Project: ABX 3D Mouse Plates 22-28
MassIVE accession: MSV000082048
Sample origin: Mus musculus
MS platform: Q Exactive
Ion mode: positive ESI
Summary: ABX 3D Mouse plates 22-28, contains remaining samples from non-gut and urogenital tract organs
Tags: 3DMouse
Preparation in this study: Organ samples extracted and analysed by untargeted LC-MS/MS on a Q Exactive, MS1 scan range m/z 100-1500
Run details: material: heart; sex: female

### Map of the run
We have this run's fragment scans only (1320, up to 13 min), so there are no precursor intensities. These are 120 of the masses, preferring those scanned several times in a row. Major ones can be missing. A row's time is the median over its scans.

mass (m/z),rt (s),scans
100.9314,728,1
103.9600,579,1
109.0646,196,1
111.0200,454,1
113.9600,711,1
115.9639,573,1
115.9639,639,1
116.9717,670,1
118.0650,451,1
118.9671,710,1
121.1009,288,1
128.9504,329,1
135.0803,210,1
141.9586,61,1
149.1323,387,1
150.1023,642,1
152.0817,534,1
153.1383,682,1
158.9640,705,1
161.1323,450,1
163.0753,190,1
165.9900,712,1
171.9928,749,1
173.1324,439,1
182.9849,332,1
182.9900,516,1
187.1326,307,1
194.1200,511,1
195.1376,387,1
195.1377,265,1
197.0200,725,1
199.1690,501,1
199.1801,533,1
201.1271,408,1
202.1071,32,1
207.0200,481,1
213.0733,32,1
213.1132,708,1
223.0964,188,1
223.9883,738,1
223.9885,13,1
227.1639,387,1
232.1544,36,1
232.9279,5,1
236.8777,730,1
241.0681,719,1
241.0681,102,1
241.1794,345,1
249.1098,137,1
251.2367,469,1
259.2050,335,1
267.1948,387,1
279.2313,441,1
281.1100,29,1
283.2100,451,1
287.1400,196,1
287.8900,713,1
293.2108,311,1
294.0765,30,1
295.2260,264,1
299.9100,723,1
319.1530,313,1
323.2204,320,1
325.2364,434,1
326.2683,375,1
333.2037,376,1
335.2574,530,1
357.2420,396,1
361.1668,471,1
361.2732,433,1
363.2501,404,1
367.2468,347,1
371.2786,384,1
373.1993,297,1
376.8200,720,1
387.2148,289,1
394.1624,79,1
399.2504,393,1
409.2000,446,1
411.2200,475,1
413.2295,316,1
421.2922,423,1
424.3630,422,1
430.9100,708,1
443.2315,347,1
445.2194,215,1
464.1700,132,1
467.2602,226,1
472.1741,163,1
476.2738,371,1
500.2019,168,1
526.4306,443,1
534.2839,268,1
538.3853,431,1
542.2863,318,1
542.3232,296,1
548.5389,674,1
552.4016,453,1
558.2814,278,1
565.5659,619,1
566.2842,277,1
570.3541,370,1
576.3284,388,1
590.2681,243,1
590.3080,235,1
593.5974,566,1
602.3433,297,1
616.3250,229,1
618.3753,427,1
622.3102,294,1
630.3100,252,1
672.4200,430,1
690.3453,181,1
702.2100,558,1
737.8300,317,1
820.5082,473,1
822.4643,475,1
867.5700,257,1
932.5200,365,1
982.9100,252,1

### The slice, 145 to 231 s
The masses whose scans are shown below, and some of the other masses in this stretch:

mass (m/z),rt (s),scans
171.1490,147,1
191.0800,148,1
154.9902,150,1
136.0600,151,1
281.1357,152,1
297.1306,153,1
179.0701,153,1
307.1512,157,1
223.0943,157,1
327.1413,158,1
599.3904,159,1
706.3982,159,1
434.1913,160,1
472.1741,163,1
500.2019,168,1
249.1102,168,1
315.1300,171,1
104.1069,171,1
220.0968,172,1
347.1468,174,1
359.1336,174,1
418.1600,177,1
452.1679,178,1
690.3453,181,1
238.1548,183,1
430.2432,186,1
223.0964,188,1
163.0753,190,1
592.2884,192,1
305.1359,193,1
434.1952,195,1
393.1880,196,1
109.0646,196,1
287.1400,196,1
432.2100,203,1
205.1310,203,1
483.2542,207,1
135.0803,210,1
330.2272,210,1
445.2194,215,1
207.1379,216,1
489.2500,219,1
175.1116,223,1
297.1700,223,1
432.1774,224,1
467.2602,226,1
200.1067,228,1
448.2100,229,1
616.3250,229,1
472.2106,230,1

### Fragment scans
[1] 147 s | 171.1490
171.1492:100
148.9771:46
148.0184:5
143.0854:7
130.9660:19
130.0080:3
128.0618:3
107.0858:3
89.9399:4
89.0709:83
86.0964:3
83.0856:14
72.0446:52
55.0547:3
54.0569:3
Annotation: Tentatively 3-Cyclohexyl-1,1-dimethylurea, CN(C)C(=O)NC1CCCCC1 (C9H18N2O, [M+H]+). Estimated probability 0.58.
Possible structures for C9H18N2O [M+H]+ (probability): 3-Cyclohexyl-1,1-dimethylurea, CN(C)C(=O)NC1CCCCC1, p=58%; other, p=42%
Peak formulas, by exact mass: 72.0446 C3H6NO+ loss of C6H13N; 83.0856 C6H11+ loss of C3H8N2O; 86.0964 C5H12N+ loss of C4H7NO; 89.0709 C3H9N2O+ loss of C6H10; 171.1492 C9H19N2O+ precursor

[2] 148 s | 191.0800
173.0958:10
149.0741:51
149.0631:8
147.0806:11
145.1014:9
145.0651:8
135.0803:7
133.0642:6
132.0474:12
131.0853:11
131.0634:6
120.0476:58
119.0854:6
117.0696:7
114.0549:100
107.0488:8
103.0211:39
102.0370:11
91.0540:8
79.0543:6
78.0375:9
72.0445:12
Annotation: By mass alone: 135.0803 C9H11O+, 119.0854 C9H11+, 117.0696 C9H9+, 114.0549 C5H8NO2+, 107.0488 C7H7O+, 91.0540 C7H7+, 79.0543 C6H7+, 72.0445 C3H6NO+.

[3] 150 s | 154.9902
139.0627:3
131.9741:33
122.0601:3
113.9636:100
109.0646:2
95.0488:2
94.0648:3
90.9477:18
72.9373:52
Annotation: Likely inorganic or metal-containing ion. Estimated probability 0.80.

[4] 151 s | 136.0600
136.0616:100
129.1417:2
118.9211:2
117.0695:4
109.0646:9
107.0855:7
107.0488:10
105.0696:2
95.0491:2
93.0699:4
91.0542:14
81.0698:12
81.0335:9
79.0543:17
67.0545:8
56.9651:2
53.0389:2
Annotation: By mass alone: 67.0545 C5H7+.

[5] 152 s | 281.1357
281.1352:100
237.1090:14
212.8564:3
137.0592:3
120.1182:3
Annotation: Tentative composition C13H22NaO5+. Estimated probability 0.90.
Peak formulas, by exact mass: 137.0592 C8H9O2+; 237.1090 C11H18NaO4+ loss of C2H4O; 281.1352 C13H22NaO5+ precursor

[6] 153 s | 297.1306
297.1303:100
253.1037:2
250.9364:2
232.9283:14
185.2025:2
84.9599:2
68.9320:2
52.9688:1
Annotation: Likely inorganic or metal-containing ion. A better scan would help confirm this. Estimated probability 0.78.

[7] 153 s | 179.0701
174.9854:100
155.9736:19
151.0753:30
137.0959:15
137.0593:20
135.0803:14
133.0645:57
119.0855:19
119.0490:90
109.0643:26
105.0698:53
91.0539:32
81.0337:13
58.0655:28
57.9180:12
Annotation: Neutral losses: CO to 151.0753, CH2O2 to 133.0645, C2H4O2 to 119.0490, C2H2O3 to 105.0698. By mass alone: 135.0803 C9H11O+, 119.0855 C9H11+, 105.0698 C8H9+, 91.0539 C7H7+, 81.0337 C5H5O+, 58.0655 C3H8N+.

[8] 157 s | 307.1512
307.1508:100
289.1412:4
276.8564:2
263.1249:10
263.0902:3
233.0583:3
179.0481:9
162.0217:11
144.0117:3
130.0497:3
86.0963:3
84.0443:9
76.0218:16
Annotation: Neutral losses: H2O to 289.1412. By mass alone: 130.0497 C5H8NO3+, 86.0963 C5H12N+, 84.0443 C4H6NO+.

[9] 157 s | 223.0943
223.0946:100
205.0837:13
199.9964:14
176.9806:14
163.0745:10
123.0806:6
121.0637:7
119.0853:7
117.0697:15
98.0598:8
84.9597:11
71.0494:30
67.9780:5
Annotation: Neutral losses: H2O to 205.0837, C2H4O2 to 163.0745. By mass alone: 123.0806 C8H11O+, 119.0853 C9H11+, 98.0598 C5H8NO+, 71.0494 C4H7O+.

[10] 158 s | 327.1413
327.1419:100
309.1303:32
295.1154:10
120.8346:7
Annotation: Tentative composition C14H24NaO7+. Estimated probability 0.90.
Peak formulas, by exact mass: 295.1154 C13H20NaO6+ loss of CH4O; 309.1303 C14H22NaO6+ loss of H2O; 327.1419 C14H24NaO7+ precursor

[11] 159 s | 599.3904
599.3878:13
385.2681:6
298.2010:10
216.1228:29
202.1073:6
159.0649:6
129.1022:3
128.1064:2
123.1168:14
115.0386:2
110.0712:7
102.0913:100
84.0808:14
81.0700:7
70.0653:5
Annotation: Tentative formulas, best first: C31H55N2O9+ 0.19. By mass alone: 123.1168 C9H15+, 110.0712 C5H8N3+, 102.0913 C5H12NO+, 84.0808 C5H10N+, 81.0700 C6H9+, 70.0653 C4H8N+.

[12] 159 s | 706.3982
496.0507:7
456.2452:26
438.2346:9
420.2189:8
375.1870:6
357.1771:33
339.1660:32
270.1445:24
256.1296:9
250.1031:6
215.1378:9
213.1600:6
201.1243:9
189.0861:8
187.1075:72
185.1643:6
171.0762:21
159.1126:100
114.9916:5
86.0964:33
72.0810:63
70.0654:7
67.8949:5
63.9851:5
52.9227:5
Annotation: Tentative composition C30H56N7O12+. A better scan would help confirm this. Estimated probability 0.73.
Possible structures for C30H55N7O12 [M+H]+ (probability): CC(C)CC(NC(=O)C(NC(=O)C(CO)NC(=O)C(NC(=O)C(NC(=O)C(N)CO)C(C)C)C(C)O)C(C)C)C(=O)NC(C(=O)O)C(C)O (in silico), p=11%; other, p=89%
Peak formulas, by exact mass: 70.0654 C4H8N+; 72.0810 C4H10N+; 86.0964 C5H12N+; 159.1126 C7H15N2O2+; 171.0762 C7H11N2O3+; 185.1643 C10H21N2O+; 187.1075 C8H15N2O3+; 189.0861 C7H13N2O4+; 213.1600 C11H21N2O2+; 250.1031 C8H16N3O6+; 270.1445 C12H20N3O4+; 357.1771 C15H25N4O6+

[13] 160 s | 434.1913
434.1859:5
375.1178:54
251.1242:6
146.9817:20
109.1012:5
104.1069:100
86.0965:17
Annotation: Tentatively the lipid LPC 9:1;O (C17H34NO8P, [M+Na]+). Estimated probability 0.51.
Peak formulas, by exact mass: 86.0965 C5H12N+; 104.1069 C5H14NO+; 109.1012 C8H13+; 146.9817 C2H5NaO4P+; 251.1242 C12H20NaO4+; 375.1178 C14H25NaO8P+ loss of C3H9N

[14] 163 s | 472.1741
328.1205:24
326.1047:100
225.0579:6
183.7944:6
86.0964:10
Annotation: Tentative formulas, best first: C20H30N3O8S+ 0.25. By mass alone: 86.0964 C5H12N+.

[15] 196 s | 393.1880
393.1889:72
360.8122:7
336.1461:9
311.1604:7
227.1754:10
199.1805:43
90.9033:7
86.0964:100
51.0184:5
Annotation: By mass alone: 86.0964 C5H12N+.

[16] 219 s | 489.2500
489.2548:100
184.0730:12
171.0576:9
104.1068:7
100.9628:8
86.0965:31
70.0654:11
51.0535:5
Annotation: By mass alone: 104.1068 C5H14NO+, 86.0965 C5H12N+, 70.0654 C4H8N+.

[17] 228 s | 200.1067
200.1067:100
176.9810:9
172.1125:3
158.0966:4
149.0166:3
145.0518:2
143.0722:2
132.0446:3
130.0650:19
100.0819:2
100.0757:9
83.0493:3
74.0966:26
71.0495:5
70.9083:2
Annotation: Ion formula C13H14NO+; adduct and structure open. Estimated probability 0.99.
Peak formulas, by exact mass: 71.0495 C4H7O+; 83.0493 C5H7O+; 100.0757 C5H10NO+; 130.0650 C9H8N+ loss of C4H6O; 132.0446 C8H6NO+ loss of C5H8; 158.0966 C11H12N+ loss of C2H2O; 172.1125 C12H14N+ loss of CO; 200.1067 C13H14NO+ precursor

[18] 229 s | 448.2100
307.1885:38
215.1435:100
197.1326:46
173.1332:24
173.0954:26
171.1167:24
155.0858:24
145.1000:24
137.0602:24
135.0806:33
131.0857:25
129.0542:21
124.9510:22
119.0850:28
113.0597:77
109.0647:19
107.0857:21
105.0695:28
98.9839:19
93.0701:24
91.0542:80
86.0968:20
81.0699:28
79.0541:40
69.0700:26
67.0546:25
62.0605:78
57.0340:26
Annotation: Tentative formulas, best first: C19H34N3O7S+ 0.32. By mass alone: 171.1167 C13H15+, 155.0858 C12H11+, 137.0602 C8H9O2+, 135.0806 C9H11O+, 131.0857 C10H11+, 129.0542 C6H9O3+, 119.0850 C9H11+, 113.0597 C6H9O2+, 109.0647 C7H9O+, 107.0857 C8H11+, 105.0695 C8H9+, 93.0701 C7H9+, 91.0542 C7H7+, 86.0968 C5H12N+, 81.0699 C6H9+, 79.0541 C6H7+, 69.0700 C5H9+, 67.0546 C5H7+, 62.0605 C2H8NO+, 57.0340 C3H5O+.

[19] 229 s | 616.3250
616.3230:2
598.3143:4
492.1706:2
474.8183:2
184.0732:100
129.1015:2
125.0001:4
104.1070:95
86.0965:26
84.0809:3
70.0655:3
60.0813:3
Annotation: Tentatively the lipid LPC 22:6;O3 (C30H50NO10P, [M+H]+). Estimated probability 0.66.
Peak formulas, by exact mass: 86.0965 C5H12N+; 104.1070 C5H14NO+; 184.0732 C5H15NO4P+; 616.3230 C30H51NO10P+ precursor

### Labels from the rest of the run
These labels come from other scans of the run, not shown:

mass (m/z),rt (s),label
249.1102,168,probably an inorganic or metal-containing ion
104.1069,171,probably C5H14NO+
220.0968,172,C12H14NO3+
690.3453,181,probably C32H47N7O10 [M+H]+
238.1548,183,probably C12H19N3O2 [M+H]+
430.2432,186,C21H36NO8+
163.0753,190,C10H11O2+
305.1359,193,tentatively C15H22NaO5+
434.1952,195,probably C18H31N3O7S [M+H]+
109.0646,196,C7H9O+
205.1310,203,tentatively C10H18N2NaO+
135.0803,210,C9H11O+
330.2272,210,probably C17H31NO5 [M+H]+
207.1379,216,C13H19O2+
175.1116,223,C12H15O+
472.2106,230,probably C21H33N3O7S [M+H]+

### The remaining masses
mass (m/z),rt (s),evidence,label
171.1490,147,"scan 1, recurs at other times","tentatively 3-Cyclohexyl-1,1-dimethylurea, C9H18N2O [M+H]+ (perhaps background, or a peak's tail)"
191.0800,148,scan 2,not assigned
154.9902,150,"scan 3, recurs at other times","probably an inorganic or metal-containing ion (perhaps background, or a peak's tail)"
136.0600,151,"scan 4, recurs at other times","not assigned (perhaps background, or a peak's tail)"
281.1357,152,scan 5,tentatively C13H22NaO5+
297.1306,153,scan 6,probably an inorganic or metal-containing ion
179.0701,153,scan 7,not assigned
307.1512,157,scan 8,not assigned
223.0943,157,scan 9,not assigned
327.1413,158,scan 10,tentatively C14H24NaO7+
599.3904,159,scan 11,not assigned
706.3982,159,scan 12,tentatively C30H56N7O12+
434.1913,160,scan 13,"tentatively LPC 9:1;O, C17H34NO8P [M+Na]+"
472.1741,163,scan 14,not assigned
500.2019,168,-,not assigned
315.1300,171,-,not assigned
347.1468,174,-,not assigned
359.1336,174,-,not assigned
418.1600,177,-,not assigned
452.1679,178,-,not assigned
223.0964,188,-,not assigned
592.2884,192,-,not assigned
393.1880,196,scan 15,not assigned
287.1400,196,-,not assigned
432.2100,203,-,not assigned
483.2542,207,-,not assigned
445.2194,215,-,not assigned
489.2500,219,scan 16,not assigned
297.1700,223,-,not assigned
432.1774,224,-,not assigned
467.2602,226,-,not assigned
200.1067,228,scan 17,C13H14NO+
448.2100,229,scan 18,not assigned
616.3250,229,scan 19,"tentatively LPC 22:6;O3, C30H50NO10P [M+H]+"